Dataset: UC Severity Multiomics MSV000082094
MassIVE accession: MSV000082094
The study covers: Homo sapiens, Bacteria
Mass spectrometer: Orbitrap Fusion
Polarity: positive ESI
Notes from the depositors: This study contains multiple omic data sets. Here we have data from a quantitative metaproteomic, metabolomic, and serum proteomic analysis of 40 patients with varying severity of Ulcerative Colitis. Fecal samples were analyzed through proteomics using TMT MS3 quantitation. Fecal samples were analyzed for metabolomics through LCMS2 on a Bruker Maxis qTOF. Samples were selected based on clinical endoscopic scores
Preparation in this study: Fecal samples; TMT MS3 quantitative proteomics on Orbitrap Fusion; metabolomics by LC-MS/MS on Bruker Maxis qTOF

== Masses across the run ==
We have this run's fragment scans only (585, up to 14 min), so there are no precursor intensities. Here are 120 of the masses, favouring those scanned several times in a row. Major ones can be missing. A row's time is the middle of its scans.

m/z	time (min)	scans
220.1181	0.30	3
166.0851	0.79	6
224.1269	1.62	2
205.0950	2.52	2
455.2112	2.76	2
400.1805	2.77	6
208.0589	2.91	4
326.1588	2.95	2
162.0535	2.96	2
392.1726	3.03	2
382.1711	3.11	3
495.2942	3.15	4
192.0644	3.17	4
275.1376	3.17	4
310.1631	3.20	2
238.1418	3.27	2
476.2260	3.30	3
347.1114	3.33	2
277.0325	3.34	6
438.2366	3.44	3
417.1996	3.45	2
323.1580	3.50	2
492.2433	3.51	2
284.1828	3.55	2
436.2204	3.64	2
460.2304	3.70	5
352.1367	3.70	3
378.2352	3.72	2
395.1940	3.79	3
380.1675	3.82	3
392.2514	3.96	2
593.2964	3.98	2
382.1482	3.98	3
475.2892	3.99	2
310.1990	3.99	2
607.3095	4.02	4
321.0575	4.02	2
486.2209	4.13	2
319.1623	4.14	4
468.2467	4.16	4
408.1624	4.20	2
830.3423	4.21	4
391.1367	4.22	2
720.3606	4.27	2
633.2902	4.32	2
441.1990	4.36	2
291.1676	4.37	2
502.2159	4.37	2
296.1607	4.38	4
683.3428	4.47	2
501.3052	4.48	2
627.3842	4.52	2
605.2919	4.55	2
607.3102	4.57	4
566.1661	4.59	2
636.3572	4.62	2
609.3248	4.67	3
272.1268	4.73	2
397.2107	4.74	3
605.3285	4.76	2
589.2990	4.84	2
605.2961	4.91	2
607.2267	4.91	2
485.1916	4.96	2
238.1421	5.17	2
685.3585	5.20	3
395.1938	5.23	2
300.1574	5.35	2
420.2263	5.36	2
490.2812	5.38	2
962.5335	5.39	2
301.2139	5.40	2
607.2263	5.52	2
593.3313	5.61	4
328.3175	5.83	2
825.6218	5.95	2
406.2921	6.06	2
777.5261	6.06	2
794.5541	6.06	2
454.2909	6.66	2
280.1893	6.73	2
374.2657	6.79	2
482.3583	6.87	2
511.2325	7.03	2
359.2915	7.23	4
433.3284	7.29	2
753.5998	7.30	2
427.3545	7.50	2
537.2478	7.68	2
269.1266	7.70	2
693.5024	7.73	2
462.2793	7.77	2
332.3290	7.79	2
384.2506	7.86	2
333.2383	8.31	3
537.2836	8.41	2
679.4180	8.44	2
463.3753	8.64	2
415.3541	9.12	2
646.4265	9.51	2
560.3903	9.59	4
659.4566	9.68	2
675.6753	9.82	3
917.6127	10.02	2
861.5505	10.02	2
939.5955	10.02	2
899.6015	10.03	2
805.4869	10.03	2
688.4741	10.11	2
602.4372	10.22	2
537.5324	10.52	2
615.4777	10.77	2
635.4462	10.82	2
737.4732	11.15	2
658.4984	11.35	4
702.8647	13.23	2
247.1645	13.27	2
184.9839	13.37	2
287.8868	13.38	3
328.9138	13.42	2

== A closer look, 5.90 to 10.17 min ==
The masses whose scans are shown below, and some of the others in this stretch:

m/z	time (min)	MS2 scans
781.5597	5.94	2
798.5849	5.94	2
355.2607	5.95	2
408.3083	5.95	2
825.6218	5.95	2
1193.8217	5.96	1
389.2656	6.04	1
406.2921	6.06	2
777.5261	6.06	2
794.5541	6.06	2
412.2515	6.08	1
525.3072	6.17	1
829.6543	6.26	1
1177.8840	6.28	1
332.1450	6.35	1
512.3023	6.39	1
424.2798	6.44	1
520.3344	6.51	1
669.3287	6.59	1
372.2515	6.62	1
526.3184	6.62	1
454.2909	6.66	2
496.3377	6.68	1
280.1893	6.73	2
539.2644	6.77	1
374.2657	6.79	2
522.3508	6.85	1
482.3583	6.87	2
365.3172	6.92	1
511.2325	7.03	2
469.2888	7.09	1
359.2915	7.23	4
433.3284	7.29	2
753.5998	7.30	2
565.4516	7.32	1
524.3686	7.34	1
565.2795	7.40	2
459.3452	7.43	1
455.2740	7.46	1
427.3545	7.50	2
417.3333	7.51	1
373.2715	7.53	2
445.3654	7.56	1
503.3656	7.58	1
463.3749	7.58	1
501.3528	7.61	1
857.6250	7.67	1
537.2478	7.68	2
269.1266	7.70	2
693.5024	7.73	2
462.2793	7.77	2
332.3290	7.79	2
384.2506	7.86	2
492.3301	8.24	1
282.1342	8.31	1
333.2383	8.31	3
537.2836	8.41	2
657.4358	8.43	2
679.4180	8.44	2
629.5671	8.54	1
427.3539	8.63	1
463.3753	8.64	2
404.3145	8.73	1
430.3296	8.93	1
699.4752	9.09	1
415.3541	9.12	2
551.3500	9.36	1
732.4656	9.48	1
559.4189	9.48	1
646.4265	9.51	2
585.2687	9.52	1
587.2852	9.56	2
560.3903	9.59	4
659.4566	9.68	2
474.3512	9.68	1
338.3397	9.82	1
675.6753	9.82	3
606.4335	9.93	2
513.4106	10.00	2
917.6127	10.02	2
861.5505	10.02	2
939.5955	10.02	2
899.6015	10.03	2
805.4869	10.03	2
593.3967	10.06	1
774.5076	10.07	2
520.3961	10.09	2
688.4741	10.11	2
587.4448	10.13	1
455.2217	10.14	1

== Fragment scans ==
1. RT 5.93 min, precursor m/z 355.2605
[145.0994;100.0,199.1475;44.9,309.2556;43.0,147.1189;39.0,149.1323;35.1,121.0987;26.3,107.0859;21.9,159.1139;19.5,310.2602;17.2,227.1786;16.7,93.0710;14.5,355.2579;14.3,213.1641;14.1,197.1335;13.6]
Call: Ion formula C24H35O2+; adduct and structure open. Class: Steroids and steroid derivatives. Possibly formed in the source.
Peak formulas, by exact mass:
107.0859 = C8H11+
145.0994 = C11H13+
149.1323 = C11H17+
199.1475 = C15H19+
213.1641 = C16H21+
227.1786 = C17H23+
309.2556 = C23H33+ loss of CH2O2
355.2579 = precursor

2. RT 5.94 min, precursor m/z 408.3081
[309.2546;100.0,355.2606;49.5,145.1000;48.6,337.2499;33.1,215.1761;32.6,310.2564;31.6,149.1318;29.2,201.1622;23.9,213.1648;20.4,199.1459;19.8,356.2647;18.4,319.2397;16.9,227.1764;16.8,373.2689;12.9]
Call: Level 3: C24H38O4 | [M+NH4]+ | 12-Ketolithocholic acid or isomer | C1CC2(C)C(CCC3C2CC(=O)C2(C)C(C(C)CCC(=O)O)CCC32)CC1O. (Lipids and lipid-like molecules / Steroids and steroid derivatives).
Peak formulas, by exact mass:
145.1000 = C11H13+
149.1318 = C11H17+
199.1459 = C15H19+
201.1622 = C15H21+
309.2546 = C23H33+
337.2499 = C24H33O+
355.2606 = C24H35O2+ loss of 2 H2O + NH3

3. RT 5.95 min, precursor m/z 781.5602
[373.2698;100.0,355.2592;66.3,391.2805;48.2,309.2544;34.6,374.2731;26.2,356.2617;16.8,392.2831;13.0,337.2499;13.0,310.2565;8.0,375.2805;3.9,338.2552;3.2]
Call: Elutes with scan 2, and the two masses fit one molecule, C24H38O4, as [M+NH4]+ there and [2M+H]+ here. So this ion is probably C48H77O8+.
Peak formulas, by exact mass:
309.2544 = C23H33+
337.2499 = C24H33O+
355.2592 = C24H35O2+
373.2698 = C24H37O3+
391.2805 = C24H39O4+

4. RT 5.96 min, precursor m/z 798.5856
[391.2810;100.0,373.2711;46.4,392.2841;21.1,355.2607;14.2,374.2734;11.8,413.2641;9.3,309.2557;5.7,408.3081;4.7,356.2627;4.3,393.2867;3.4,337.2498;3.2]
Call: Ion formula probably C48H80NO8+. Another ion of the same compound would help confirm this.
Peak formulas, by exact mass:
309.2557 = C23H33+
355.2607 = C24H35O2+
373.2711 = C24H37O3+
391.2810 = C24H39O4+
408.3081 = C24H42NO4+
413.2641 = C26H37O4+

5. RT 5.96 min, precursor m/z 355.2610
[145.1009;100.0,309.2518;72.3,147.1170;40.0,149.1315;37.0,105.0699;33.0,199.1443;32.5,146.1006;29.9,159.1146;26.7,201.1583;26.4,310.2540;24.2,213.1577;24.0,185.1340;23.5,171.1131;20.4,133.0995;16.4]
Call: Elutes with scan 2, and the two masses fit one molecule, C24H38O4, as [M+NH4]+ there and [M+H-2H2O]+ here. The ion is then C24H35O2+.

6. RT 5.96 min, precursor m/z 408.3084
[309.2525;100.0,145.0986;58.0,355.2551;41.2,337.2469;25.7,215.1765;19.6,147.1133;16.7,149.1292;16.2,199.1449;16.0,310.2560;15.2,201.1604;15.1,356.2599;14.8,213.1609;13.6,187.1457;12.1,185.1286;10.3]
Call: Ion formula C24H42NO4+; adduct and structure open. A better scan would help confirm this. Some main peaks are unassigned, so the spectrum may be mixed.

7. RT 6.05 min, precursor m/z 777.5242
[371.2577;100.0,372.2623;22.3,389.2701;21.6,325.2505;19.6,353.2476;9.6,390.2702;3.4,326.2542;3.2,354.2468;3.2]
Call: Ion formula C48H73O8+; adduct and structure open. Class: Steroids and steroid derivatives.
Peak formulas, by exact mass:
325.2505 = C23H33O+
353.2476 = C24H33O2+
371.2577 = C24H35O3+

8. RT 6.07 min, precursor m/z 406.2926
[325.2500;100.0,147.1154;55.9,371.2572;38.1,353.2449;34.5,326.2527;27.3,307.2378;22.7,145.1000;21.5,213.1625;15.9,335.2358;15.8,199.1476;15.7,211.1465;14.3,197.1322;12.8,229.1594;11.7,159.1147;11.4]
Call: Likely formula C24H36O4 ([M+NH4]+, ion C24H40NO4+). Class: Steroids and steroid derivatives.
Chance of each structure for C24H36O4 [M+NH4]+:
3,12-Diketocholanic acid, CC(CCC(=O)O)C1CCC2C3CCC4CC(=O)CCC4(C)C3CC(=O)C12C (0.45)
3,7-Diketocholanic acid, CC(CCC(=O)O)C1CCC2C3C(=O)CC4CC(=O)CCC4(C)C3CCC12C (0.07)
something else (0.48)
Peak formulas, by exact mass:
145.1000 = C11H13+
147.1154 = C11H15+
197.1322 = C15H17+
199.1476 = C15H19+
211.1465 = C16H19+
213.1625 = C16H21+
325.2500 = C23H33O+
335.2358 = C24H31O+
353.2449 = C24H33O2+ loss of 2 H2O + NH3
371.2572 = C24H35O3+ loss of H2O + NH3

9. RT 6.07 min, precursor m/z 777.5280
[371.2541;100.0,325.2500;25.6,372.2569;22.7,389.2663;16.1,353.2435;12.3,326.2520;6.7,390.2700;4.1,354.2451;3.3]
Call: Comes out with scan 8, and together they fit one molecule, C24H36O4, as [M+NH4]+ there and [2M+H]+ here. So this ion is probably C48H73O8+.
Peak formulas, by exact mass:
325.2500 = C23H33O+
353.2435 = C24H33O2+
371.2541 = C24H35O3+
389.2663 = C24H37O4+

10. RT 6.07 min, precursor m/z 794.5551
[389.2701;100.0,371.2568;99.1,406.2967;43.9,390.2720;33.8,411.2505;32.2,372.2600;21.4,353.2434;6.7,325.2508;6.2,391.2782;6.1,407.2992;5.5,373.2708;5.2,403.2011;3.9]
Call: Comes out with scan 8, and the two masses fit one molecule, C24H36O4, as [M+NH4]+ there and [2M+NH4]+ here. The ion is then C48H76NO8+.
Peak formulas, by exact mass:
325.2508 = C23H33O+
353.2434 = C24H33O2+
371.2568 = C24H35O3+
373.2708 = C24H37O3+
389.2701 = C27H35NO+•
411.2505 = C26H35O4+

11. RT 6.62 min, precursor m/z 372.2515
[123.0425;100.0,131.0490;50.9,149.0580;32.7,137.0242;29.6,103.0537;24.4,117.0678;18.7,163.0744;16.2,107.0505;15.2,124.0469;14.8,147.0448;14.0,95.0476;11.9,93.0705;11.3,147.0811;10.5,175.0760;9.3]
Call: Likely formula C23H33NO3 ([M+H]+, ion C23H34NO3+).
Chance of each structure for C23H33NO3 [M+H]+:
CC(C)CNC(=O)C=CC=CCCCCCCC=Cc1ccc(O)c(O)c1 (in silico) (0.17)
CC(C)CNC(=O)C=CCCCCCCCC=Cc1ccc2c(c1)OCO2 (0.08)
something else (0.75)
Peak formulas, by exact mass:
93.0705 = C7H9+
95.0476 = C6H7O+
103.0537 = C8H7+
123.0425 = C7H7O2+
131.0490 = C9H7O+
149.0580 = C9H9O2+
163.0744 = C10H11O2+

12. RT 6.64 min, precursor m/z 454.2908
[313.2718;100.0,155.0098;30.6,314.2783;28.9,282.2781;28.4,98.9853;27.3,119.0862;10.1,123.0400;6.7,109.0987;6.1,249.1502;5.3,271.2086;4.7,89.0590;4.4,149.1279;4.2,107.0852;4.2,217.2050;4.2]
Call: LPE 16:0, C21H44NO7P, [M+H]+; lysophosphatidylethanolamine by its class-specific fragments.
Peak formulas, by exact mass:
89.0590 = C4H9O2+
107.0852 = C8H11+
155.0098 = C3H8O5P+
282.2781 = C18H36NO+
313.2718 = C19H37O3+

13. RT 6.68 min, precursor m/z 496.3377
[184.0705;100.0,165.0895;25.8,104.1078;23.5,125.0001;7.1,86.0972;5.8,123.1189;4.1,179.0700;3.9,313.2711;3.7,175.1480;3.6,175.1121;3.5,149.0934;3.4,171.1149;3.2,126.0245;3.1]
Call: Fragments are those of a lysophosphatidylcholine. Mass fits LPC 16:0, C24H50NO7P, as [M+H]+.
Peak formulas, by exact mass:
125.0001 = C2H6O4P+
165.0895 = C10H13O2+

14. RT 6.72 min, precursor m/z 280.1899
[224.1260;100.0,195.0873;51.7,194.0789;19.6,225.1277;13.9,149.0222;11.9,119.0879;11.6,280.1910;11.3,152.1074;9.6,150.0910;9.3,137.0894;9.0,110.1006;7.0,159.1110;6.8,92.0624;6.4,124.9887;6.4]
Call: Likely formula C16H25NO3 ([M+H]+, ion C16H26NO3+).
Peak formulas, by exact mass:
149.0222 = C8H5O3+
150.0910 = C9H12NO+
194.0789 = C10H12NO3+ loss of C6H14
195.0873 = C10H13NO3+•
224.1260 = C12H18NO3+ loss of C4H8
280.1910 = precursor

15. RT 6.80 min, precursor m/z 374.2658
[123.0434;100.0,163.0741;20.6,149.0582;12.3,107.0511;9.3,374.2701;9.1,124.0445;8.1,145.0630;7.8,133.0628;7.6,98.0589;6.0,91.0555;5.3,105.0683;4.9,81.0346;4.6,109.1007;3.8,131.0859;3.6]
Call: Ion formula C23H36NO3+; adduct and structure open. Class: Phenols.
Peak formulas, by exact mass:
98.0589 = C5H8NO+
105.0683 = C8H9+
123.0434 = C7H7O2+
145.0630 = C10H9O+
149.0582 = C9H9O2+
163.0741 = C10H11O2+
374.2701 = precursor

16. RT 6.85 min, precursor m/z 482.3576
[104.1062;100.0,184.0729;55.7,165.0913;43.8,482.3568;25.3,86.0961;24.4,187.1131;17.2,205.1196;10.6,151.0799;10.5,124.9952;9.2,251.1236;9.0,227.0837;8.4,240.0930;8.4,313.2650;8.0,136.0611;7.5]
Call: Probably LPC O-16:0, C24H52NO6P, as [M+H]+. A better scan would help confirm this.
Peak formulas, by exact mass:
86.0961 = C5H12N+
104.1062 = C5H14NO+
184.0729 = C5H15NO4P+
482.3568 = precursor

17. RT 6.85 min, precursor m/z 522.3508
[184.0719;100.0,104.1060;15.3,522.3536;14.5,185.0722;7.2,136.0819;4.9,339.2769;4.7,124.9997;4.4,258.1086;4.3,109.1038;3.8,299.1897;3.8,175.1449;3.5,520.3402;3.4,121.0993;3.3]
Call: LPC 18:1, C26H52NO7P, [M+H]+; lysophosphatidylcholine by its class-specific fragments.
Peak formulas, by exact mass:
104.1060 = C5H14NO+
124.9997 = C2H6O4P+
184.0719 = C5H15NO4P+
258.1086 = C8H21NO6P+
522.3536 = precursor

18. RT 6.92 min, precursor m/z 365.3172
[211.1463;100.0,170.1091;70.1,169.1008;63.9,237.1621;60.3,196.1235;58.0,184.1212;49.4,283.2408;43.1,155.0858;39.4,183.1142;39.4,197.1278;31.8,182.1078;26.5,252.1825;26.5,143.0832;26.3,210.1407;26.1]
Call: Ion formula probably C27H41+.
Chance of each structure:
Cc1cc2c(c3c1C(C(C)CCCC(C)C)CC3)CCC1CC(O)CCC21C as [M+H-H2O]+ (0.09)
Cc1c2c(cc3c1CCC1(C)C3CCC1C(C)CCCC(C)C)C=CCC2 as [M+H]+ (0.05)
something else (0.86)
Peak formulas, by exact mass:
155.0858 = C12H11+
169.1008 = C13H13+
170.1091 = C13H14+•
182.1078 = C14H14+•
196.1235 = C15H16+•
211.1463 = C16H19+
237.1621 = C18H21+
283.2408 = C21H31+ loss of C6H10

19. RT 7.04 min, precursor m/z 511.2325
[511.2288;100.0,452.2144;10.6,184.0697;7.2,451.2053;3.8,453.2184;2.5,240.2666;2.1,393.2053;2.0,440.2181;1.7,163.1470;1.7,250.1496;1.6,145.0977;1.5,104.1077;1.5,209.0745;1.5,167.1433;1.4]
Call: Small ions: 167.1433 C11H19O+, 163.1470 C12H19+.

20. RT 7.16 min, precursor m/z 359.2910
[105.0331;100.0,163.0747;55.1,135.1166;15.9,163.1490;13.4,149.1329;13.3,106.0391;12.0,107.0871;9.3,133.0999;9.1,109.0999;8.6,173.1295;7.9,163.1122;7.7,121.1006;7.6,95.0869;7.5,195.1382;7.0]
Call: Ion formula probably C24H39O2+.
Chance of each structure for C24H38O2 [M+H]+:
1-Phenyloctadecane-1,3-dione, CCCCCCCCCCCCCCCC(=O)CC(=O)c1ccccc1 (0.20)
something else (0.80)
Peak formulas, by exact mass:
105.0331 = C7H5O+
109.0999 = C8H13+
121.1006 = C9H13+
133.0999 = C10H13+
135.1166 = C10H15+
163.0747 = C10H11O2+
195.1382 = C12H19O2+

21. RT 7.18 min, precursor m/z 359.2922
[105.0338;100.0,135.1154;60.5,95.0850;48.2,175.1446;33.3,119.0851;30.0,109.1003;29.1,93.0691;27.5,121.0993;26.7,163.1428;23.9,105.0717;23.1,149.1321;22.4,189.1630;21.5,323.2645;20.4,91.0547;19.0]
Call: Ion formula C24H39O2+; adduct and structure open. Class: Steroids and steroid derivatives.
Chance of each structure for C24H40O3 [M+H-H2O]+:
CC(CCC(=O)O)C1CCC2C3CCC4CCCC(O)C4(C)C3CCC12C (0.05)
Lithocholic acid, CC(CCC(=O)O)C1CCC2C3CCC4CC(O)CCC4(C)C3CCC12C (0.05)
something else (0.90)
Peak formulas, by exact mass:
91.0547 = C7H7+
93.0691 = C7H9+
95.0850 = C7H11+
105.0338 = C7H5O+
109.1003 = C8H13+
119.0851 = C9H11+
135.1154 = C10H15+
149.1321 = C11H17+
189.1630 = C14H21+

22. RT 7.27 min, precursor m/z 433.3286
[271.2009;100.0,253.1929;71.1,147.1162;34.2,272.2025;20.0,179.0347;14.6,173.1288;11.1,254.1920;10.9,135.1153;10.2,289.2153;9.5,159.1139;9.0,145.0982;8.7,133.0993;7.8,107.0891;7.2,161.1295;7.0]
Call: Ion formula C27H45O4+; adduct and structure open. A better scan would help confirm this. Some main peaks are unassigned, so the spectrum may be mixed.

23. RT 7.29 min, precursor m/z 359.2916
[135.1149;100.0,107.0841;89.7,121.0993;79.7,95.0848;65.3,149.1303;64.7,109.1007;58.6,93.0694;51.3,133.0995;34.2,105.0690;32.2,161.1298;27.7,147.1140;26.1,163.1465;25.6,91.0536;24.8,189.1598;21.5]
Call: Tentatively Lithocholic acid, CC(CCC(=O)O)C1CCC2C3CCC4CC(O)CCC4(C)C3CCC12C (C24H40O3, [M+H-H2O]+). Class: Steroids and steroid derivatives.
Chance of each structure for C24H40O3 [M+H-H2O]+:
Lithocholic acid, CC(CCC(=O)O)C1CCC2C3CCC4CC(O)CCC4(C)C3CCC12C (0.58)
CC(CCC(=O)O)C1CCC2C3CCC4CCCC(O)C4(C)C3CCC12C (0.04)
7alpha-Hydroxy-5beta-cholan-24-oic Acid, CC(CCC(=O)O)C1CCC2C3C(O)CC4CCCCC4(C)C3CCC12C (0.03)
something else (0.35)
Peak formulas, by exact mass:
91.0536 = C7H7+
93.0694 = C7H9+
95.0848 = C7H11+
105.0690 = C8H9+
107.0841 = C8H11+
109.1007 = C8H13+
133.0995 = C10H13+
163.1465 = C12H19+

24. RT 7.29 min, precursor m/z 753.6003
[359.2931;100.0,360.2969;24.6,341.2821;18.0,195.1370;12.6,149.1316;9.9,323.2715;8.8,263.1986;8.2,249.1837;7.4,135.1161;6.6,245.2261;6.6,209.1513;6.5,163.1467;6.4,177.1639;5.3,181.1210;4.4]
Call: Appears at about the same time as scan 23, and together they fit one molecule, C24H40O3, as [M+H-H2O]+ there and [2M+H]+ here. So this ion is probably C48H81O6+.
Peak formulas, by exact mass:
135.1161 = C10H15+
149.1316 = C11H17+
163.1467 = C12H19+
177.1639 = C13H21+
181.1210 = C11H17O2+
195.1370 = C12H19O2+
209.1513 = C13H21O2+
245.2261 = C18H29+
249.1837 = C16H25O2+
263.1986 = C17H27O2+
323.2715 = C24H35+
341.2821 = C24H37O+
359.2931 = C24H39O2+

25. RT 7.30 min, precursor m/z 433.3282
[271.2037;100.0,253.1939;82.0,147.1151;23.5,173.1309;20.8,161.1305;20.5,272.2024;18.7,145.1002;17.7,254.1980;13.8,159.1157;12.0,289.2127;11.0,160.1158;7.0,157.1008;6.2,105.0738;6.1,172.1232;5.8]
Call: Ion formula C27H45O4+; adduct and structure open.
Peak formulas, by exact mass:
145.1002 = C11H13+
147.1151 = C11H15+
157.1008 = C12H13+
159.1157 = C12H15+
161.1305 = C12H17+
173.1309 = C13H17+
271.2037 = C19H27O+
289.2127 = C19H29O2+

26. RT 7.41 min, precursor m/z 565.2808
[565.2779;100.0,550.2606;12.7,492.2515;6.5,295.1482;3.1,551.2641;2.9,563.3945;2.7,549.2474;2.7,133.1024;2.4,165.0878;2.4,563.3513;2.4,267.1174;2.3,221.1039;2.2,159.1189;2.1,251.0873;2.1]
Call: Not annotated.

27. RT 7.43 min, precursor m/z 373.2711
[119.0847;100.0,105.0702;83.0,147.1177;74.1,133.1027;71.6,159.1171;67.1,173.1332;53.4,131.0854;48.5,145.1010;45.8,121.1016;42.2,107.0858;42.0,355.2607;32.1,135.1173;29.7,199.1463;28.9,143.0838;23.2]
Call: Ion formula C24H37O3+; adduct and structure open. Class: Steroids and steroid derivatives.
Peak formulas, by exact mass:
105.0702 = C8H9+
107.0858 = C8H11+
119.0847 = C9H11+
121.1016 = C9H13+
131.0854 = C10H11+
143.0838 = C11H11+
145.1010 = C11H13+
159.1171 = C12H15+
199.1463 = C15H19+
355.2607 = C24H35O2+ loss of H2O

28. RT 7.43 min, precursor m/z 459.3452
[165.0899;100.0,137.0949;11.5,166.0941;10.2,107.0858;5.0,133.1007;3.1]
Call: Ion formula C29H47O4+; adduct and structure open. Class: Prenol lipids.
Peak formulas, by exact mass:
107.0858 = C8H11+
137.0949 = C9H13O+
165.0899 = C10H13O2+

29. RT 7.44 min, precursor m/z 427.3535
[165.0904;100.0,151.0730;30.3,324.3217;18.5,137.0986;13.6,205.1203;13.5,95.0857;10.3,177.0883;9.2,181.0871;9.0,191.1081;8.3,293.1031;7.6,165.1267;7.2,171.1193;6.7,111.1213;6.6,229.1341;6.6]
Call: Likely formula C29H46O2 ([M+H]+, ion C29H47O2+). Class: Prenol lipids.
Chance of each structure for C29H46O2 [M+H]+:
CC(C)=CCCC(C)=CCCC(C)CCCC1(C)CCc2c(C)c(O)c(C)c(C)c2O1 (0.11)
CC(C)=CCCC(C)CCCC(C)=CCCC1(C)CCc2c(C)c(O)c(C)c(C)c2O1 (in silico) (0.04)
C=CC(C(C)CCC=C(C)CCCC(C)C)C1(C)CCc2c(C)c(O)c(C)c(C)c2O1 (0.04)
something else (0.81)
Peak formulas, by exact mass:
95.0857 = C7H11+
165.0904 = C10H13O2+
165.1267 = C11H17O+
205.1203 = C13H17O2+

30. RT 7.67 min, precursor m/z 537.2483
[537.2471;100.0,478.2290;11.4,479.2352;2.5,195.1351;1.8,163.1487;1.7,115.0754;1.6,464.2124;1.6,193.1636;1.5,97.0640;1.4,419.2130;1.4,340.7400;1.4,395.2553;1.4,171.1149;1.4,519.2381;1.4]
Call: C27H31F2N8O2+ fits the precursor's mass; [M+H]+ of C27H30F2N8O2. Structure not assigned.
Peak formulas, by exact mass:
97.0640 = C6H9O+
115.0754 = C6H11O2+
163.1487 = C9H20FO+
478.2290 = C26H28F2N6O+•
519.2381 = C27H29F2N8O+ loss of H2O
537.2471 = precursor

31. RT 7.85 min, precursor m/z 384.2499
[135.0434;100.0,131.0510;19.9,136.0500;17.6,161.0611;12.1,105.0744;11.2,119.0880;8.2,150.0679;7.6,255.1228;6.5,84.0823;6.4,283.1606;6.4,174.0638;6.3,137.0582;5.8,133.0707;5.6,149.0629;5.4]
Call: Ion formula C24H34NO3+; adduct and structure open. Class: Benzodioxoles.
Peak formulas, by exact mass:
135.0434 = C8H7O2+
136.0500 = C8H8O2+•
137.0582 = C8H9O2+

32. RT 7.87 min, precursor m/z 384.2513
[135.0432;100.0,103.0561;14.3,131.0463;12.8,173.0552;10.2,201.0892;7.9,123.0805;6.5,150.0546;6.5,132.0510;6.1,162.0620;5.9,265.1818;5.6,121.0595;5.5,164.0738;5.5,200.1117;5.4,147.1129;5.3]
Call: Ion formula C24H34NO3+; adduct and structure open. Class: Benzodioxoles.
Peak formulas, by exact mass:
123.0805 = C8H11O+
135.0432 = C8H7O2+
150.0546 = C8H8NO2+
201.0892 = C13H13O2+

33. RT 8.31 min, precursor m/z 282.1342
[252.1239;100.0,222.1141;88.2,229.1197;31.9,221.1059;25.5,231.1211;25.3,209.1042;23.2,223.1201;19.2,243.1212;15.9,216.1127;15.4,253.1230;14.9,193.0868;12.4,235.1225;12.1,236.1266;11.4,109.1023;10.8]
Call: Mass differences fit CH2O to 252.1239, C2H4O2 to 222.1141.

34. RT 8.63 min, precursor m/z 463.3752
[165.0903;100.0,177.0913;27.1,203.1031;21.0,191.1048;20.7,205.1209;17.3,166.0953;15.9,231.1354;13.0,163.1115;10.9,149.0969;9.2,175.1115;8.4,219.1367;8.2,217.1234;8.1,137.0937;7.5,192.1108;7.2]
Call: Ion formula C29H51O4+; adduct and structure open. Another ion of the same compound would help confirm this.
Peak formulas, by exact mass:
163.1115 = C11H15O+
165.0903 = C10H13O2+
175.1115 = C12H15O+
191.1048 = C12H15O2+
205.1209 = C13H17O2+
219.1367 = C14H19O2+
231.1354 = C15H19O2+

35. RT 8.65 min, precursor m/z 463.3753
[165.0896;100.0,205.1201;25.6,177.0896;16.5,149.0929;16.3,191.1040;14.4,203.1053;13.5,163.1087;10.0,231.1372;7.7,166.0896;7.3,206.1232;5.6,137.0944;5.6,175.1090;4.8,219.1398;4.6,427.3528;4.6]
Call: Likely formula C29H50O4 ([M+H]+, ion C29H51O4+). Class: Prenol lipids.
Chance of each structure for C29H50O4 [M+H]+:
Cc1c(C)c2c(c(C)c1O)CCC(C)(CCCC(C)CCCC(C)(O)CCCC(C)(C)O)O2 (0.22)
Cc1c(C)c2c(c(C)c1O)CCC(C)(CCCC(C)CC(O)CC(C)CCCC(C)(C)O)O2 (0.05)
CC1=C(C)C(=O)C(CCC(C)(O)CCCC(C)CCCC(C)CCCC(C)CO)=C(C)C1=O (0.04)
something else (0.69)
Peak formulas, by exact mass:
137.0944 = C9H13O+
165.0896 = C10H13O2+
177.0896 = C11H13O2+
203.1053 = C13H15O2+
205.1201 = C13H17O2+
231.1372 = C15H19O2+
427.3528 = C29H47O2+ loss of 2 H2O

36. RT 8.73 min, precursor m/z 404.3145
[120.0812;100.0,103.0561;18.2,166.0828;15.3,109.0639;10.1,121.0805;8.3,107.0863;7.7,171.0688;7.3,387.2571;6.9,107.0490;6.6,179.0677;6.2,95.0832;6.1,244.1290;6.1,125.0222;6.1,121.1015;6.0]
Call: [M+H]+ of C25H41NO3; a weak lead is Phe-C16:0, CCCCCCCCCCCCCCCC(=O)NC(Cc1ccccc1)C(=O)O or something close to it. Class: Carboxylic acids and derivatives.
Peak formulas, by exact mass:
107.0490 = C7H7O+
109.0639 = C7H9O+
120.0812 = C8H10N+
121.1015 = C9H13+
125.0222 = C6H5O3+

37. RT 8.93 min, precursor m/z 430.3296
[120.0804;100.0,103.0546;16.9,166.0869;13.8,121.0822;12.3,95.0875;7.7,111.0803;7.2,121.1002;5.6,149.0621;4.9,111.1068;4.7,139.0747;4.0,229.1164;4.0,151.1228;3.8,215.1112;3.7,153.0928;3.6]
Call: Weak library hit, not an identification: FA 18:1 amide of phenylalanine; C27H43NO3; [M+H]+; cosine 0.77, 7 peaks. Small ions: 121.1002 C9H13+, 120.0804 C8H10N+, 111.0803 C7H11O+, 103.0546 C8H7+. Often a marker: 120.0804 (phenylalanine immonium); isomers are possible.

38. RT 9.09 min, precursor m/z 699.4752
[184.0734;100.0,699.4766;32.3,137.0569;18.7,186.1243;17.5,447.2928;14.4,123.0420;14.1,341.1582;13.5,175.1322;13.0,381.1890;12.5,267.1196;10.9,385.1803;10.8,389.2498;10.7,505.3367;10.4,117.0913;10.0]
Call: Small ions: 117.0913 C6H13O2+.

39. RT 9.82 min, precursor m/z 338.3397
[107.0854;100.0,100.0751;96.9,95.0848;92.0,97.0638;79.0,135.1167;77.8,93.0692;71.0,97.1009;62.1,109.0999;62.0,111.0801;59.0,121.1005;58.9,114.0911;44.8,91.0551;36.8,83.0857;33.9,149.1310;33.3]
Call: [M+H]+ of C22H43NO. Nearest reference: FA 22:1 amide; the fit is partial. Belongs to fatty acid amide.
Peak formulas, by exact mass:
95.0848 = C7H11+
97.1009 = C7H13+
100.0751 = C5H10NO+
107.0854 = C8H11+
109.0999 = C8H13+
111.0801 = C7H11O+
114.0911 = C6H12NO+
121.1005 = C9H13+
135.1167 = C10H15+
149.1310 = C11H17+

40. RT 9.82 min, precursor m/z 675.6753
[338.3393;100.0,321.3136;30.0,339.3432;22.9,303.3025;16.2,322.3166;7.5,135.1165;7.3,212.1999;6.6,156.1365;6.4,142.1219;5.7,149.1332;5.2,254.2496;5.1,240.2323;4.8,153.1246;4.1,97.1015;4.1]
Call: Appears at about the same time as scan 39, and together they fit one molecule, C22H43NO, as [M+H]+ there and [2M+H]+ here. That would make the ion C44H87N2O2+.
Peak formulas, by exact mass:
97.1015 = C7H13+
135.1165 = C10H15+
142.1219 = C8H16NO+
156.1365 = C9H18NO+
212.1999 = C13H26NO+
240.2323 = C15H30NO+
303.3025 = C22H39+
321.3136 = C22H41O+
338.3393 = C22H44NO+

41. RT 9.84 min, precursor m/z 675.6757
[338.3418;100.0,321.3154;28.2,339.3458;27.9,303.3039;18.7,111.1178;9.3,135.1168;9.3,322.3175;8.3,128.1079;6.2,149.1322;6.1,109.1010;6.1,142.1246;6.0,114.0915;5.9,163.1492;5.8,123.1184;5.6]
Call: Appears at about the same time as scan 39, and the two masses fit one molecule, C22H43NO, as [M+H]+ there and [2M+H]+ here. So this ion is probably C44H87N2O2+.
Peak formulas, by exact mass:
109.1010 = C8H13+
114.0915 = C6H12NO+
135.1168 = C10H15+
149.1322 = C11H17+
303.3039 = C22H39+
321.3154 = C22H41O+
338.3418 = C22H44NO+

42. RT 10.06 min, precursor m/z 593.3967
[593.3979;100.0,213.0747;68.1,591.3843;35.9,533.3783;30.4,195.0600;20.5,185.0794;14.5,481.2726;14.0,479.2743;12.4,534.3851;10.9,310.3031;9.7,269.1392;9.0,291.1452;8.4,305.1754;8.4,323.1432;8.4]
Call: Tentatively tris(2-ethylhexyl) 2-acetyloxypropane-1,2,3-tricarboxylate, CCCCC(CC)COC(=O)CC(CC(=O)OCC(CC)CCCC)(OC(C)=O)C(=O)OCC(CC)CCCC (C32H58O8, [M+Na]+). A better scan would help confirm this.
Chance of each structure for C32H58O8 [M+Na]+:
tris(2-ethylhexyl) 2-acetyloxypropane-1,2,3-tricarboxylate, CCCCC(CC)COC(=O)CC(CC(=O)OCC(CC)CCCC)(OC(C)=O)C(=O)OCC(CC)CCCC (0.52)
CC(=O)OC(CC(=O)OCCCCCC(C)C)(CC(=O)OCCCCCC(C)C)C(=O)OCCCCCC(C)C (0.05)
something else (0.43)
Peak formulas, by exact mass:
185.0794 = C9H13O4+
213.0747 = C10H13O5+
481.2726 = C24H42NaO8+
533.3783 = C30H54NaO6+ loss of C2H4O2
593.3979 = precursor

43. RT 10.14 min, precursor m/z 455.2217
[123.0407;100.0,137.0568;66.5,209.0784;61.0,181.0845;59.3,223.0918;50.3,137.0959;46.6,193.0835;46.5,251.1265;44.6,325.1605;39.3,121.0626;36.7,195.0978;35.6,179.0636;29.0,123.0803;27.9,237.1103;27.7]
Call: Ion formula probably C21H36NaO9+. This spectrum alone may not be enough to confirm it.
Peak formulas, by exact mass:
121.0626 = C6H10NaO+
123.0407 = C5H8NaO2+
123.0803 = C8H11O+
137.0568 = C6H10NaO2+
137.0959 = C9H13O+
181.0845 = C10H13O3+
193.0835 = C9H14NaO3+
195.0978 = C9H16NaO3+
223.0918 = C10H16NaO4+
237.1103 = C13H17O4+
251.1265 = C14H19O4+

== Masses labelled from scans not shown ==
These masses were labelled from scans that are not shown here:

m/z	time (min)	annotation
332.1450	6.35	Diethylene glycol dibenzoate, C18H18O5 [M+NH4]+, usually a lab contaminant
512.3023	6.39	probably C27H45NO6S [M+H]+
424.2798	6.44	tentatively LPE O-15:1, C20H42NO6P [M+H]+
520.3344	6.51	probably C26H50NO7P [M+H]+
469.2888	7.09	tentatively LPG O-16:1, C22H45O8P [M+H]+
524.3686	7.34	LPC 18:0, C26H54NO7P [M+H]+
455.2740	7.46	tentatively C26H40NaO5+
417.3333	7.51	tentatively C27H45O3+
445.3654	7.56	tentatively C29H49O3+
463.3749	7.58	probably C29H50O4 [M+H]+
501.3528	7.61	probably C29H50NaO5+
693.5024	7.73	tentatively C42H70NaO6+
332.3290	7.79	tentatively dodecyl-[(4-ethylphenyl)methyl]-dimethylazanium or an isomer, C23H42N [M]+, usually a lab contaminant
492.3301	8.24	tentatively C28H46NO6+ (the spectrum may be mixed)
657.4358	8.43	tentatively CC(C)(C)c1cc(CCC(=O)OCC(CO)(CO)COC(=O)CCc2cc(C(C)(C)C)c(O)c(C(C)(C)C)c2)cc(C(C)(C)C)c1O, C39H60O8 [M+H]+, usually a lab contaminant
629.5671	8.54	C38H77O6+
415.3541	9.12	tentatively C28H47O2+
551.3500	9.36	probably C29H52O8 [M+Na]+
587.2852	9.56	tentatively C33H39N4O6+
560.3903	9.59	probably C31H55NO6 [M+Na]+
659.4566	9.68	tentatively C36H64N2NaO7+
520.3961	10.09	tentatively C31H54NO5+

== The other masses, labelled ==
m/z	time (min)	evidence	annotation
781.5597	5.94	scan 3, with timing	probably [2M+H]+ of the molecule that gives 408.3083 (tentatively 12-Ketolithocholic acid or an isomer)
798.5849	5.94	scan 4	tentatively C48H80NO8+
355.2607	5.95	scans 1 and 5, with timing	probably [M+H-2H2O]+ of the molecule that gives 408.3083 (tentatively 12-Ketolithocholic acid or an isomer)
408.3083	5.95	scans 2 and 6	tentatively 12-Ketolithocholic acid or an isomer, C24H38O4 [M+NH4]+
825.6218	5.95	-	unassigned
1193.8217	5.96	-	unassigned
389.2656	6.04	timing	probably [M+H]+ of the molecule that gives 406.2921 (C24H36O4)
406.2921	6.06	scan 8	probably C24H36O4 [M+NH4]+
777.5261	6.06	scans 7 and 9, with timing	probably [2M+H]+ of the molecule that gives 406.2921 (C24H36O4)
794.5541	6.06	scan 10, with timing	probably [2M+NH4]+ of the molecule that gives 406.2921 (C24H36O4)
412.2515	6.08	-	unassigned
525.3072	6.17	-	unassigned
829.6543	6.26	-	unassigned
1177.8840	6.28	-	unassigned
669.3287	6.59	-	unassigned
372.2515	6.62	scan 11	probably C23H33NO3 [M+H]+
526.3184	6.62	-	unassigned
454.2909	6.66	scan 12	LPE 16:0, C21H44NO7P [M+H]+
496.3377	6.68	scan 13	LPC 16:0, C24H50NO7P [M+H]+
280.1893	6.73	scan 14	probably C16H25NO3 [M+H]+
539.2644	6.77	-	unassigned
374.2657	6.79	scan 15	C23H36NO3+
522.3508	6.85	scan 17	LPC 18:1, C26H52NO7P [M+H]+
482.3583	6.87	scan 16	likely LPC O-16:0, C24H52NO6P [M+H]+
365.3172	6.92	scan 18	tentatively C27H41+
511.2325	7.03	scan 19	unassigned
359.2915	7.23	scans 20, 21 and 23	tentatively Lithocholic acid, C24H40O3 [M+H-H2O]+
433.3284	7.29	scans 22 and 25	probably C27H45O4+ (the spectrum may be mixed)
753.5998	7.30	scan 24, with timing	probably [2M+H]+ of the molecule that gives 359.2915 (tentatively Lithocholic acid)
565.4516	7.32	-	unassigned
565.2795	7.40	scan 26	unassigned
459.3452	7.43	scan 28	C29H47O4+
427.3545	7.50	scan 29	probably C29H46O2 [M+H]+
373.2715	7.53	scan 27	C24H37O3+
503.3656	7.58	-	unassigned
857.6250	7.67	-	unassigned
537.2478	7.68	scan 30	probably C27H30F2N8O2 [M+H]+
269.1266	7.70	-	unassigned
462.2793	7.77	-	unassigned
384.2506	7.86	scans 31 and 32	C24H34NO3+
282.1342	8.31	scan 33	unassigned
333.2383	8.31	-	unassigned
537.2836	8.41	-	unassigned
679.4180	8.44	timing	probably [M+Na]+ of the molecule that gives 657.4358 (C39H60O8), usually a lab contaminant
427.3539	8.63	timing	probably [M+H-2H2O]+ of the molecule that gives 463.3753 (C29H50O4)
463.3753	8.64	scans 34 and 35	probably C29H50O4 [M+H]+
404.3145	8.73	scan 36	tentatively Phe-C16:0 or an isomer, C25H41NO3 [M+H]+
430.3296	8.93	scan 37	unassigned
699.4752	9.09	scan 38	unassigned
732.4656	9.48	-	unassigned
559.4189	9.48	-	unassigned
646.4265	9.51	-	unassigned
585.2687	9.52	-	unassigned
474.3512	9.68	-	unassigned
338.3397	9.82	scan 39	tentatively FA 22:1 amide or an isomer, C22H43NO [M+H]+, usually a lab contaminant
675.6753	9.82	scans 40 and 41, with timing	probably [2M+H]+ of the molecule that gives 338.3397 (tentatively FA 22:1 amide or an isomer), usually a lab contaminant
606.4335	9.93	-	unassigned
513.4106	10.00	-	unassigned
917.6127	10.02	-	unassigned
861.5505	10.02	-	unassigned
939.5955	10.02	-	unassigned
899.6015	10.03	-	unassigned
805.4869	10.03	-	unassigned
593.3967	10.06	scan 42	tentatively tris(2-ethylhexyl) 2-acetyloxypropane-1,2,3-tricarboxylate, C32H58O8 [M+Na]+, usually a lab contaminant
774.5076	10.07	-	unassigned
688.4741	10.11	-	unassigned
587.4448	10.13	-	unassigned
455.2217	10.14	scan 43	tentatively C21H36NaO9+

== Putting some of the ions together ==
- At 5.95 min, 3 masses probably come from one molecule, tentatively 12-Ketolithocholic acid or an isomer (C24H38O4): 408.3083 [M+NH4]+, 355.2607 [M+H-2H2O]+ and 781.5597 [2M+H]+.
- At 6.06 min, 4 masses probably come from one molecule, C24H36O4: 406.2921 [M+NH4]+, 389.2656 [M+H]+, 777.5261 [2M+H]+ and 794.5541 [2M+NH4]+.
- At 7.23 min, 2 masses probably come from one molecule, tentatively Lithocholic acid (C24H40O3): 359.2915 [M+H-H2O]+ and 753.5998 [2M+H]+.
- At 8.43 min, 2 masses probably come from one molecule, tentatively CC(C)(C)c1cc(CCC(=O)OCC(CO)(CO)COC(=O)CCc2cc(C(C)(C)C)c(O)c(C(C)(C)C)c2)cc(C(C)(C)C)c1O (C39H60O8), usually a lab contaminant: 657.4358 [M+H]+ and 679.4180 [M+Na]+.
- At 8.64 min, 2 masses probably come from one molecule, C29H50O4: 463.3753 [M+H]+ and 427.3539 [M+H-2H2O]+.
- At 9.82 min, 2 masses probably come from one molecule, tentatively FA 22:1 amide or an isomer (C22H43NO), usually a lab contaminant: 338.3397 [M+H]+ and 675.6753 [2M+H]+.